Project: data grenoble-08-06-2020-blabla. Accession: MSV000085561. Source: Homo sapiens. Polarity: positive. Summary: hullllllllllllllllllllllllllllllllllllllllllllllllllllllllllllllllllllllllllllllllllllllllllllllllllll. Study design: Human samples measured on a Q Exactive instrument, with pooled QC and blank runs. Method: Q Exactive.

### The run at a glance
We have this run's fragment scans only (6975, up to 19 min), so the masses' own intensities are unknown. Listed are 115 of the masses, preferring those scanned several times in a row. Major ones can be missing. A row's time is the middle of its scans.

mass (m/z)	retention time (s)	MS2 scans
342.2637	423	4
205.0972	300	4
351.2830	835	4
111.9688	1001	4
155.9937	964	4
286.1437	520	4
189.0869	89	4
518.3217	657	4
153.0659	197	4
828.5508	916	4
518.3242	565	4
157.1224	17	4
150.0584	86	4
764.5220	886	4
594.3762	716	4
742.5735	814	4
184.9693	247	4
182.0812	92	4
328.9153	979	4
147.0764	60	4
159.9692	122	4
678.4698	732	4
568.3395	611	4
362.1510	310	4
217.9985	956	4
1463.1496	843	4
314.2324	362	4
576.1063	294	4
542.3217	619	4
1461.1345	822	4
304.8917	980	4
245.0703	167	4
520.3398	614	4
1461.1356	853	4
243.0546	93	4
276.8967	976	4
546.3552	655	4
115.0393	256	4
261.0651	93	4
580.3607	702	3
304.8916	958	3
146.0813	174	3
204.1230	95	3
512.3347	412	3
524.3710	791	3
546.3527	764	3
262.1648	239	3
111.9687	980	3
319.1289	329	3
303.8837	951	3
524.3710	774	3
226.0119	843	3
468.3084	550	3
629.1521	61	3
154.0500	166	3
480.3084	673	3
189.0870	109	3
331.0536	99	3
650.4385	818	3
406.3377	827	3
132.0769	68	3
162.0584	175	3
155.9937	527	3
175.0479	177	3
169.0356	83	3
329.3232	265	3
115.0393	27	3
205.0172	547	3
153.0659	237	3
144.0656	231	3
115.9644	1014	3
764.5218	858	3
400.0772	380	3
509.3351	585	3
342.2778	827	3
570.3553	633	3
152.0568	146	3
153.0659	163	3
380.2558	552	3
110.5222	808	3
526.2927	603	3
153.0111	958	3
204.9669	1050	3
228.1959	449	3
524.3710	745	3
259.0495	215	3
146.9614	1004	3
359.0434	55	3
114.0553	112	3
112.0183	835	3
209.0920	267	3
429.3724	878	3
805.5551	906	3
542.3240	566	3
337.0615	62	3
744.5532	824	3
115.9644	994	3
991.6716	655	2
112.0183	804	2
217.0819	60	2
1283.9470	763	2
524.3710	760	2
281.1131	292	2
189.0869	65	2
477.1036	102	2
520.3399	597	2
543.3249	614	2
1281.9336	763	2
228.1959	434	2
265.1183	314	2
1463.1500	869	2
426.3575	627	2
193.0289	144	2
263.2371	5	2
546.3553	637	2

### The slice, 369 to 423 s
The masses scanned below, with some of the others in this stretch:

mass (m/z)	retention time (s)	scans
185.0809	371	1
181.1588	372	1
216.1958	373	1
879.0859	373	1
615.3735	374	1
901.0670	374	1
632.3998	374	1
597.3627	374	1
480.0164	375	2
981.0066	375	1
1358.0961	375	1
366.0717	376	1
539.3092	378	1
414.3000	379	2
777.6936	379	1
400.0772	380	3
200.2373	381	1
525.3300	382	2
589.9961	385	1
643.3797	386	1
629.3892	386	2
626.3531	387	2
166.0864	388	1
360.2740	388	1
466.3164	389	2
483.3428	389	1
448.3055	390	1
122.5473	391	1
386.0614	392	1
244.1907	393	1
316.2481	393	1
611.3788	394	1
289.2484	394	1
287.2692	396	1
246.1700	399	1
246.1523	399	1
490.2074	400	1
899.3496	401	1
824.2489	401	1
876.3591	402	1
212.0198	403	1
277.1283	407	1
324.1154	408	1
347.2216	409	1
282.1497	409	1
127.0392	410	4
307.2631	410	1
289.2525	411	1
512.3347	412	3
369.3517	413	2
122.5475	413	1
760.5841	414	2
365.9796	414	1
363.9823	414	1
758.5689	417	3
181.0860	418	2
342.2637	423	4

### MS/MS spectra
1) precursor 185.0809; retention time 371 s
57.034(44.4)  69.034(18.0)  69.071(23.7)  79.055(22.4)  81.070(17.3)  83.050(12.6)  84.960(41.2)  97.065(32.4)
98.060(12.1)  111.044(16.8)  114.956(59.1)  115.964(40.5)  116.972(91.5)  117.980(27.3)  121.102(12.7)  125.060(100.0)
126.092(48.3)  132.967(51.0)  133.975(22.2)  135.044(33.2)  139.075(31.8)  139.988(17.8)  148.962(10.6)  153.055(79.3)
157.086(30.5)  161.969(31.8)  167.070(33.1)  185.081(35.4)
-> The ion is C9H13O4+.
Peaks:
185.081 = C9H13O4+ (precursor)
167.070 = C9H11O3+
157.086 = C8H13O3+
153.055 = C8H9O3+
139.075 = C8H11O2+
135.044 = C8H7O2+
125.060 = C7H9O2+
111.044 = C6H7O2+
97.065 = C6H9O+
83.050 = C5H7O+
81.070 = C6H9+
79.055 = C6H7+
69.071 = C5H9+
69.034 = C4H5O+
57.034 = C3H5O+

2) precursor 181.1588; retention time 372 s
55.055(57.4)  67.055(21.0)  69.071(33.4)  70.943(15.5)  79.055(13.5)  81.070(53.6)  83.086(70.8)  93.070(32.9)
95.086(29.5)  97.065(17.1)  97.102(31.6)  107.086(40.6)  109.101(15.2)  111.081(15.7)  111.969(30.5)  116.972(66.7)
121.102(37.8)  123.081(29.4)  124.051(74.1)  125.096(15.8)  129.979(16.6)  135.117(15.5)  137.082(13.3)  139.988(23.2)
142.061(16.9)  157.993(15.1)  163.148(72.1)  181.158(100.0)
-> The ion is C12H21O+.
Peaks:
181.158 = C12H21O+ (precursor)
163.148 = C12H19+
135.117 = C10H15+
125.096 = C8H13O+
123.081 = C8H11O+
121.102 = C9H13+
111.081 = C7H11O+
109.101 = C8H13+
107.086 = C8H11+
97.102 = C7H13+
97.065 = C6H9O+
95.086 = C7H11+
93.070 = C7H9+
83.086 = C6H11+
81.070 = C6H9+
79.055 = C6H7+
69.071 = C5H9+
67.055 = C5H7+
55.055 = C4H7+

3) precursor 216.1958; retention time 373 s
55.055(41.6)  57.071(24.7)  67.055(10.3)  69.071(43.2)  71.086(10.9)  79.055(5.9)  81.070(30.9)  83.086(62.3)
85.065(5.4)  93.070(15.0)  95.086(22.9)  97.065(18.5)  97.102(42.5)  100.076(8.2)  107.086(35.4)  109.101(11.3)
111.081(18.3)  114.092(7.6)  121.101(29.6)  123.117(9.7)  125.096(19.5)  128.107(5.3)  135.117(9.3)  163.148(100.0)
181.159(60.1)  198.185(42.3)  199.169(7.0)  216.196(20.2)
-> The ion is C12H26NO2+. Likely class: Fatty Acyls.
Peaks:
216.196 = C12H26NO2+ (precursor)
199.169 = C12H23O2+
198.185 = C12H24NO+
181.159 = C12H21O+
163.148 = C12H19+
135.117 = C10H15+
128.107 = C7H14NO+
123.117 = C9H15+
121.101 = C9H13+
114.092 = C6H12NO+
111.081 = C7H11O+
109.101 = C8H13+
107.086 = C8H11+
100.076 = C5H10NO+
97.102 = C7H13+
97.065 = C6H9O+
95.086 = C7H11+
93.070 = C7H9+
85.065 = C5H9O+
83.086 = C6H11+
81.070 = C6H9+
79.055 = C6H7+
71.086 = C5H11+
69.071 = C5H9+
67.055 = C5H7+
57.071 = C4H9+
55.055 = C4H7+

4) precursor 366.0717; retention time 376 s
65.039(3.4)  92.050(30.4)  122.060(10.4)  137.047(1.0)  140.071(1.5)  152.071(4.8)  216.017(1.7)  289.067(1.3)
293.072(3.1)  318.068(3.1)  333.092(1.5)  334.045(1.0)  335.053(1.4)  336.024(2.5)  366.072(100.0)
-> The ion is C16H14F2N3O3S+. Likely class: Benzimidazoles.
Peaks:
366.072 = C16H14F2N3O3S+ (precursor)
152.071 = C8H10NO2+
140.071 = C7H10NO2+
122.060 = C7H8NO+

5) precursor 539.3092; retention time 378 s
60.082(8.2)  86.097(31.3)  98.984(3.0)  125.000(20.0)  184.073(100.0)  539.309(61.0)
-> Candidate ion formulas, none certain: C29H44N2NaO6+ 0.14. Small ions: 86.097 C5H12N+.

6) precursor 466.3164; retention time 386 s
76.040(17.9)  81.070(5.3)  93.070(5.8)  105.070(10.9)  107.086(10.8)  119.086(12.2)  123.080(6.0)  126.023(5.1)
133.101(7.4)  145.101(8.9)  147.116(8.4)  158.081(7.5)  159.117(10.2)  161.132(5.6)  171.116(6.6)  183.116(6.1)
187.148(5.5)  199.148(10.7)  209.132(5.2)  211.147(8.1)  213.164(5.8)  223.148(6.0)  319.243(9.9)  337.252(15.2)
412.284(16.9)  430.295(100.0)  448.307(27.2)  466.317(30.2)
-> Likely glycocholic acid, CC(CCC(=O)NCC(=O)O)C1CCC2C3C(O)CC4CC(O)CCC4(C)C3CC(O)C12C (C26H43NO6, [M+H]+). Likely class: Steroids and steroid derivatives.
Peaks:
466.317 = C26H44NO6+ (precursor)
448.307 = C26H42NO5+
412.284 = C23H40O6+•
319.243 = C24H31+
223.148 = C17H19+
213.164 = C16H21+
199.148 = C15H19+
187.148 = C14H19+
159.117 = C12H15+
158.081 = C7H12NO3+ from *C(C)CCC(=O)NCC(=O)O
147.116 = C11H15+
145.101 = C11H13+
133.101 = C10H13+
123.080 = C8H11O+
119.086 = C9H11+
107.086 = C8H11+
105.070 = C8H9+
93.070 = C7H9+
81.070 = C6H9+
76.040 = C2H6NO2+
Chance of each structure for C26H43NO6 [M+H]+:
73% glycocholic acid, CC(CCC(=O)NCC(=O)O)C1CCC2C3C(O)CC4CC(O)CCC4(C)C3CC(O)C12C
3% CC(CCC(=O)NCC(=O)O)C1CCC2C3(O)CCC4CC(O)CCC4(C)C3CC(O)C12C
24% other

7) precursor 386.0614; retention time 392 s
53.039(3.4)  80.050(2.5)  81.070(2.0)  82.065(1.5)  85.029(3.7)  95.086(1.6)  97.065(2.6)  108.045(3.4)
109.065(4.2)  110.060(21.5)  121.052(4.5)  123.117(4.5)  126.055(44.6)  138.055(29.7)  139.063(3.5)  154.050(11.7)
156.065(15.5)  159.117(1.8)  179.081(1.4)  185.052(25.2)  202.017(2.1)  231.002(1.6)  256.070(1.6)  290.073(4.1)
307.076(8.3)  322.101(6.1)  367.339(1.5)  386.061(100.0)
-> Ion C15H14F2N3O5S+, likely [M+H]+ of C15H13F2N3O5S; structure open. Likely class: Benzimidazoles.
Peaks:
386.061 = C15H14F2N3O5S+ (precursor)
322.101 = C15H14F2N3O3+
138.055 = C7H8NO2+
126.055 = C6H8NO2+
121.052 = C7H7NO+•
110.060 = C6H8NO+
109.065 = C7H9O+
108.045 = C6H6NO+
97.065 = C6H9O+
85.029 = C4H5O2+
81.070 = C6H9+
80.050 = C5H6N+
53.039 = C4H5+
Chance of each structure for C15H13F2N3O5S [M+H]+:
18% COc1c(CS(=O)(=O)c2nc3ccc(OC(F)F)cc3[nH]2)[nH]ccc1=O (in silico)
82% other

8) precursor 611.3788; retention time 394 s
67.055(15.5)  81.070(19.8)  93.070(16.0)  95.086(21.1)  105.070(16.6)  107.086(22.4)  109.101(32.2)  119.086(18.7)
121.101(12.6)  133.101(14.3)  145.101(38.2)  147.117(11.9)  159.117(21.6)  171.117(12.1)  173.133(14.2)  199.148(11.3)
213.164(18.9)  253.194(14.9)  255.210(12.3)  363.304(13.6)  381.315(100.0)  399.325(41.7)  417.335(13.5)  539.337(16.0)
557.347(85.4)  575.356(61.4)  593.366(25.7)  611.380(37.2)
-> The ion is C33H55O10+.

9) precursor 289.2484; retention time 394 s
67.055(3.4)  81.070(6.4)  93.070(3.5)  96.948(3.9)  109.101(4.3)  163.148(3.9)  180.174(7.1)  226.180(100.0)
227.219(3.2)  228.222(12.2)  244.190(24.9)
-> Best ion formula, uncertain: C15H33N2O3+.

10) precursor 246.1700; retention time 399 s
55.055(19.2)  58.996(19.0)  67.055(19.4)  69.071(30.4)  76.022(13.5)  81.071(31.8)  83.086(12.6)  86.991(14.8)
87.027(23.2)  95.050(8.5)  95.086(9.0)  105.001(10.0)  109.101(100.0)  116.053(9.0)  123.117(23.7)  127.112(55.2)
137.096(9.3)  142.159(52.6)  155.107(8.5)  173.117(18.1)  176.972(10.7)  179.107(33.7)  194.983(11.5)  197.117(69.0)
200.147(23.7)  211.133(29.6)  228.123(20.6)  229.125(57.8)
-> The ion is C12H24NO4+.
Peaks:
211.133 = C12H19O3+
197.117 = C11H17O3+
179.107 = C11H15O2+
173.117 = C9H17O3+
155.107 = C9H15O2+
137.096 = C9H13O+
127.112 = C8H15O+
123.117 = C9H15+
109.101 = C8H13+
95.086 = C7H11+
95.050 = C6H7O+
83.086 = C6H11+
81.071 = C6H9+
69.071 = C5H9+
67.055 = C5H7+
55.055 = C4H7+

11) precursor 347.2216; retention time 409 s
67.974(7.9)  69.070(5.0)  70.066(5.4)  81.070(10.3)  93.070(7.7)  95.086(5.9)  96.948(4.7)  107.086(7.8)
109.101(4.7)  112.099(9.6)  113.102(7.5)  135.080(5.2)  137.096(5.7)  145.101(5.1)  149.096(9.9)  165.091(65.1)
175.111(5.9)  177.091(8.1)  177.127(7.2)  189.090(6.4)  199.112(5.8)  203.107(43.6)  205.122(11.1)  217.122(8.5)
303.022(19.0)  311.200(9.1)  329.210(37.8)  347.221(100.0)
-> The ion is C21H31O4+.
Peaks:
347.221 = C21H31O4+ (precursor)
217.122 = C14H17O2+
205.122 = C13H17O2+
203.107 = C13H15O2+
199.112 = C14H15O+
165.091 = C10H13O2+
149.096 = C10H13O+
145.101 = C11H13+
137.096 = C9H13O+
135.080 = C9H11O+
109.101 = C8H13+
107.086 = C8H11+
95.086 = C7H11+
93.070 = C7H9+
81.070 = C6H9+
69.070 = C5H9+
Chance of each structure for C21H30O4 [M+H]+:
12% Cc1c(C)c2c(c(C)c1O)C=CC(C)(CCCC(C)CCC(=O)O)O2 (in silico)
12% CCOC(=O)C(C)=CCCC1(C)CCc2c(C)c(O)c(C)c(C)c2O1
7% CC(=O)Oc1c(C)c(C)c2c(c1C)CCC(C)(CCCC1(C)CO1)O2
69% other

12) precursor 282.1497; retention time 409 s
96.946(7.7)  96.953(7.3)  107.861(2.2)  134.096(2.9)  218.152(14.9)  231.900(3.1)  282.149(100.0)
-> The ion is C13H25NNaO2S+. Another ion of the same compound would help confirm this.

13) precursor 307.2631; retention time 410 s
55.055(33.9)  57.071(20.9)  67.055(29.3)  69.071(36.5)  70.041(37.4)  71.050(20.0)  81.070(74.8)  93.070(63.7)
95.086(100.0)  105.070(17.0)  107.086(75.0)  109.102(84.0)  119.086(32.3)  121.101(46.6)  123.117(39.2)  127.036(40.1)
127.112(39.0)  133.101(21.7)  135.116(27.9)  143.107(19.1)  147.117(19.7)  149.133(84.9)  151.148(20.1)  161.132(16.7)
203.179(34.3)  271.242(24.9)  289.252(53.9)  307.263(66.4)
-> The ion is C20H35O2+.
Peaks:
307.263 = C20H35O2+ (precursor)
271.242 = C20H31+
161.132 = C12H17+
151.148 = C11H19+
149.133 = C11H17+
147.117 = C11H15+
143.107 = C8H15O2+
135.116 = C10H15+
133.101 = C10H13+
127.112 = C8H15O+
123.117 = C9H15+
121.101 = C9H13+
119.086 = C9H11+
109.102 = C8H13+
107.086 = C8H11+
105.070 = C8H9+
95.086 = C7H11+
93.070 = C7H9+
81.070 = C6H9+
71.050 = C4H7O+
69.071 = C5H9+
67.055 = C5H7+
57.071 = C4H9+
55.055 = C4H7+

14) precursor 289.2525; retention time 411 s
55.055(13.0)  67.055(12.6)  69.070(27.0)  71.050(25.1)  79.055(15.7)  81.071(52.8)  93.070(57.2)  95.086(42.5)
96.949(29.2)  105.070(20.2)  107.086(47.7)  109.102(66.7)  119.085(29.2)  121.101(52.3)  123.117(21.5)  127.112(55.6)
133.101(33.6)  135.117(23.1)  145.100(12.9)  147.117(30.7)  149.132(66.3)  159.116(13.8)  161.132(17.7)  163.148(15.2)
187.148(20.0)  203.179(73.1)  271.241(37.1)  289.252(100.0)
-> The ion is C20H33O+.
Peaks:
289.252 = C20H33O+ (precursor)
203.179 = C15H23+
187.148 = C14H19+
163.148 = C12H19+
161.132 = C12H17+
149.132 = C11H17+
147.117 = C11H15+
135.117 = C10H15+
133.101 = C10H13+
127.112 = C8H15O+
123.117 = C9H15+
121.101 = C9H13+
119.085 = C9H11+
109.102 = C8H13+
107.086 = C8H11+
105.070 = C8H9+
95.086 = C7H11+
93.070 = C7H9+
81.071 = C6H9+
79.055 = C6H7+
71.050 = C4H7O+
69.070 = C5H9+
67.055 = C5H7+
55.055 = C4H7+

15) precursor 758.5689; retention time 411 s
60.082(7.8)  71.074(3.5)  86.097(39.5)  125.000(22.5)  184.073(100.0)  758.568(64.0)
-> Level 3: PC 34:2 | C42H80NO8P | [M+H]+.
Peaks:
758.568 = C42H81NO8P+ (precursor)
184.073 = C5H15NO4P+
125.000 = C2H6O4P+
86.097 = C5H12N+
60.082 = C3H10N+

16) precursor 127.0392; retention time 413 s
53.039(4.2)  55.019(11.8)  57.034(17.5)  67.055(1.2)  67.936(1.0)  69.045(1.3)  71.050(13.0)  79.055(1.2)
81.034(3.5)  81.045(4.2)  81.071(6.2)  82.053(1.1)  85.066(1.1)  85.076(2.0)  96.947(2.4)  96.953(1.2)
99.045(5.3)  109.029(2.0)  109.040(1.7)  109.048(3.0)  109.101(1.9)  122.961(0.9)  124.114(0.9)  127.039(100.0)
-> The ion is C6H7O3+.
Peaks:
127.039 = C6H7O3+ (precursor)
109.029 = C6H5O2+
99.045 = C5H7O2+
81.034 = C5H5O+
71.050 = C4H7O+
57.034 = C3H5O+
55.019 = C3H3O+
53.039 = C4H5+

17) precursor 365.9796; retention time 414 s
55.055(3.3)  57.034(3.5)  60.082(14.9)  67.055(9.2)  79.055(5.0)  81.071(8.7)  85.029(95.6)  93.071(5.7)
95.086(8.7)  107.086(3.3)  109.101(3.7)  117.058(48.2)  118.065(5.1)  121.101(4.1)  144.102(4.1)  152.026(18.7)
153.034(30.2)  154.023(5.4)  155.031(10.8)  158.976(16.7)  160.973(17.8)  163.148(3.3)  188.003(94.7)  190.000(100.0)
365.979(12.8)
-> Best ion formula, uncertain: C15H14Cl4NO+. The selected precursor is its M+2 isotope peak.

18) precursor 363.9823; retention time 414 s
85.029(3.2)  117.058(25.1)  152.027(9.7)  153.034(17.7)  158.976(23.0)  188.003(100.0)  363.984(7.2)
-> Tentatively NCC(OCc1c(Cl)cccc1Cl)c1ccc(Cl)cc1Cl or a related isomer (C15H13Cl4NO, [M+H]+). Likely class: Benzene and substituted derivatives.
Peaks:
363.984 = C15H14Cl4NO+ (precursor)
188.003 = C8H8Cl2N+
158.976 = C7H5Cl2+
152.027 = C8H7ClN+
117.058 = C8H7N+•
Chance of each structure for C15H13Cl4NO [M+H]+:
21% NCC(OCc1c(Cl)cccc1Cl)c1ccc(Cl)cc1Cl
13% NCC(OCc1ccc(Cl)cc1Cl)c1ccc(Cl)cc1Cl
3% NCC(OCc1ccc(Cl)c(Cl)c1)c1ccc(Cl)cc1Cl (in silico)
63% other

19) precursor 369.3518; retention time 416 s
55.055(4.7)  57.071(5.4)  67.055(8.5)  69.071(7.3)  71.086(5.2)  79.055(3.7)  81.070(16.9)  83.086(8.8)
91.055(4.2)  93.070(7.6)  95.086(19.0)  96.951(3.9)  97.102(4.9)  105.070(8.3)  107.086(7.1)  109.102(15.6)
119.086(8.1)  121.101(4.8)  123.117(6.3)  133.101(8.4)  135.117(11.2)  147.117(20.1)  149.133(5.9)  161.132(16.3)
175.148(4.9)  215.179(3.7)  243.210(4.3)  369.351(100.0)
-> The ion is C27H45+. Likely class: Steroids and steroid derivatives.
Peaks:
369.351 = C27H45+ (precursor)
215.179 = C16H23+
175.148 = C13H19+
161.132 = C12H17+
149.133 = C11H17+
147.117 = C11H15+
135.117 = C10H15+
133.101 = C10H13+
123.117 = C9H15+
121.101 = C9H13+
119.086 = C9H11+
109.102 = C8H13+
107.086 = C8H11+
105.070 = C8H9+
97.102 = C7H13+
95.086 = C7H11+
93.070 = C7H9+
91.055 = C7H7+
83.086 = C6H11+
81.070 = C6H9+
79.055 = C6H7+
71.086 = C5H11+
69.071 = C5H9+
67.055 = C5H7+
57.071 = C4H9+
55.055 = C4H7+
Chance of each structure:
18% Cholestan-3-One, CC(C)CCCC(C)C1CCC2C3CCC4CC(=O)CCC4(C)C3CCC12C as [M+H-H2O]+
7% 5-beta-cholestan-3-beta,6-beta-diol, CC(C)CCCC(C)C1CCC2C3CC(O)C4CC(O)CCC4(C)C3CCC12C as [M+H-2H2O]+
6% 5beta-cholestane-3alpha,7alpha-diol, CC(C)CCCC(C)C1CCC2C3C(O)CC4CC(O)CCC4(C)C3CCC12C as [M+H-2H2O]+
6% 5alpha-Hydroxycholesterol, CC(C)CCCC(C)C1CCC2C3CCC4(O)CC(O)CCC4(C)C3CCC12C as [M+H-2H2O]+
5% CC(C)CCCC(C)C1CCC2C3CCC4CC(O)CC(O)C4(C)C3CCC12C as [M+H-2H2O]+
58% other

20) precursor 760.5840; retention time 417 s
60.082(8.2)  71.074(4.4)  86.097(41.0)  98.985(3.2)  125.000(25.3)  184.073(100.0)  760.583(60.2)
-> Lipid: PC 34:1 (C42H82NO8P, [M+H]+).
Peaks:
760.583 = C42H83NO8P+ (precursor)
184.073 = C5H15NO4P+
125.000 = C2H6O4P+
86.097 = C5H12N+
60.082 = C3H10N+

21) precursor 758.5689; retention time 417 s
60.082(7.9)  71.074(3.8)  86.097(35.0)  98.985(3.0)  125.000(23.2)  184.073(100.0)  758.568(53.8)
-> phosphatidylcholine; PC 34:2; C42H80NO8P; [M+H]+.
Peaks:
758.568 = C42H81NO8P+ (precursor)
184.073 = C5H15NO4P+
125.000 = C2H6O4P+
86.097 = C5H12N+
60.082 = C3H10N+

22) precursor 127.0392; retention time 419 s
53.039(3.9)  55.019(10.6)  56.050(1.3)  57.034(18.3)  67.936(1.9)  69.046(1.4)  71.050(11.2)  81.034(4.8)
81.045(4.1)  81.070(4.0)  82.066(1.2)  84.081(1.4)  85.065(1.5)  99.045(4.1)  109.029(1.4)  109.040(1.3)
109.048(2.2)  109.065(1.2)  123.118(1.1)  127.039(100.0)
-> The ion is C6H7O3+.
Peaks:
127.039 = C6H7O3+ (precursor)
109.029 = C6H5O2+
99.045 = C5H7O2+
81.034 = C5H5O+
71.050 = C4H7O+
57.034 = C3H5O+
55.019 = C3H3O+
53.039 = C4H5+

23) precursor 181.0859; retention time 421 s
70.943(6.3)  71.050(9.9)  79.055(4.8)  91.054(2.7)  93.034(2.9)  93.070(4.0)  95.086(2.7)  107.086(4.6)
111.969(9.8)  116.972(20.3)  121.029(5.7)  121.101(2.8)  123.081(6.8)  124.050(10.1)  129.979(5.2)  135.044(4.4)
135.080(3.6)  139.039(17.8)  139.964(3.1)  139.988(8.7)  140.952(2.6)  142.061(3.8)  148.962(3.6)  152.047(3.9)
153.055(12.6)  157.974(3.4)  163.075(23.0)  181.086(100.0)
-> The ion is C10H13O3+.
Peaks:
181.086 = C10H13O3+ (precursor)
163.075 = C10H11O2+
153.055 = C8H9O3+
152.047 = C8H8O3+•
139.039 = C7H7O3+
135.080 = C9H11O+
135.044 = C8H7O2+
123.081 = C8H11O+
121.029 = C7H5O2+
107.086 = C8H11+
95.086 = C7H11+
93.070 = C7H9+
93.034 = C6H5O+
91.054 = C7H7+
79.055 = C6H7+
71.050 = C4H7O+
Chance of each structure for C10H12O3 [M+H]+:
12% 1-(2,4-Dihydroxyphenyl)-1-butanone, CCCC(=O)c1ccc(O)cc1O
4% CC(C)C(=O)c1ccc(O)c(O)c1
84% other

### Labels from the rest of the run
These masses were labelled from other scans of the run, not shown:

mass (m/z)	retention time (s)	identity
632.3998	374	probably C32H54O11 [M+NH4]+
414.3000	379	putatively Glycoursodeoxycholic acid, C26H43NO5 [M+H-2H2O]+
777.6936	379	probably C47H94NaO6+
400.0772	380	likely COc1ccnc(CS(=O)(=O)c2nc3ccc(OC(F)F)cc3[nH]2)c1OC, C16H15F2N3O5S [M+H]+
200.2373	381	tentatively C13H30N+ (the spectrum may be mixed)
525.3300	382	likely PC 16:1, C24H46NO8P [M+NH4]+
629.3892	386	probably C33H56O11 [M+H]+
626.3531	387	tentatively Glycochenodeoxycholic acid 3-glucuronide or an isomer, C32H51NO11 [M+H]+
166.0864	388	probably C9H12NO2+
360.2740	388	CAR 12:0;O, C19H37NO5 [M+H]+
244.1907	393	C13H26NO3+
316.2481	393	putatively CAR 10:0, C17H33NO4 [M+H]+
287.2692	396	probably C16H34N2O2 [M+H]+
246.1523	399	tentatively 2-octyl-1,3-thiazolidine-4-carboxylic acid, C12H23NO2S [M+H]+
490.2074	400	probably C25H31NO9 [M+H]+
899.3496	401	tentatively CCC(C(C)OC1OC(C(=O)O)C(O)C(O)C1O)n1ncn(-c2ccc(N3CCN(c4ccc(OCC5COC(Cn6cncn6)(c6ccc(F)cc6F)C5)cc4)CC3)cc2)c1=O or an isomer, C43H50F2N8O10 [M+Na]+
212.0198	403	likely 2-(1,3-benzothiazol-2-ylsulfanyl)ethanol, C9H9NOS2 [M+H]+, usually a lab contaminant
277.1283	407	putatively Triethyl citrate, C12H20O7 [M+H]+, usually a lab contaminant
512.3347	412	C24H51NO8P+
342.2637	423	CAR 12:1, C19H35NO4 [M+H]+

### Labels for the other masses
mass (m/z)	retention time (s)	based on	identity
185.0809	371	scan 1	C9H13O4+
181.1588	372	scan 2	C12H21O+
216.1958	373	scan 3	C12H26NO2+
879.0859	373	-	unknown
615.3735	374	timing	probably [M+H]+ of the molecule that gives 632.3998 (C32H54O11)
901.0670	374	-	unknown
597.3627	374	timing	probably [M+H-H2O]+ of the molecule that gives 632.3998 (C32H54O11)
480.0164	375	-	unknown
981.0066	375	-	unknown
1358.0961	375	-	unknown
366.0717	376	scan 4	C16H14F2N3O3S+
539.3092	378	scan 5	unknown
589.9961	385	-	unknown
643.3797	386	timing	probably [M+NH4]+ of the molecule that gives 626.3531 (tentatively Glycochenodeoxycholic acid 3-glucuronide or an isomer)
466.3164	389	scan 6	likely glycocholic acid, C26H43NO6 [M+H]+
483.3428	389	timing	probably [M+NH4]+ of the molecule that gives 466.3164 (likely glycocholic acid)
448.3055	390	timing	probably [M+H-H2O]+ of the molecule that gives 466.3164 (likely glycocholic acid)
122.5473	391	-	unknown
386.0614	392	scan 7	probably C15H13F2N3O5S [M+H]+
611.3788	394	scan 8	probably C33H55O10+
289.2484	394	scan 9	tentatively C15H33N2O3+
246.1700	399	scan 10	C12H24NO4+
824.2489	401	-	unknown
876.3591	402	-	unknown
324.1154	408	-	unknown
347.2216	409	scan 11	C21H31O4+
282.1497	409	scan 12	probably C13H25NNaO2S+
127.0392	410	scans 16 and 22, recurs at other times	C6H7O3+ (perhaps background, or a peak's tail)
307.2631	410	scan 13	C20H35O2+
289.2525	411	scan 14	C20H33O+
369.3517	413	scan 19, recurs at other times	C27H45+ (perhaps background, or a peak's tail)
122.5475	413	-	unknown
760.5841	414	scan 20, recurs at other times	PC 34:1, C42H82NO8P [M+H]+ (perhaps background, or a peak's tail)
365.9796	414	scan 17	perhaps an isotope peak of C15H14Cl4NO+
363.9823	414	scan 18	tentatively NCC(OCc1c(Cl)cccc1Cl)c1ccc(Cl)cc1Cl or an isomer, C15H13Cl4NO [M+H]+
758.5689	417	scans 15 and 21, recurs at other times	PC 34:2, C42H80NO8P [M+H]+ (perhaps background, or a peak's tail)
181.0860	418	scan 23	C10H13O3+

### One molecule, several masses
- At 374 s, 3 masses probably come from one molecule, C32H54O11: 632.3998 [M+NH4]+, 615.3735 [M+H]+ and 597.3627 [M+H-H2O]+.
- At 387 s, 2 masses probably come from one molecule, tentatively Glycochenodeoxycholic acid 3-glucuronide or an isomer (C32H51NO11): 626.3531 [M+H]+ and 643.3797 [M+NH4]+.
- At 389 s, 3 masses probably come from one molecule, likely glycocholic acid (C26H43NO6): 466.3164 [M+H]+, 483.3428 [M+NH4]+ and 448.3055 [M+H-H2O]+.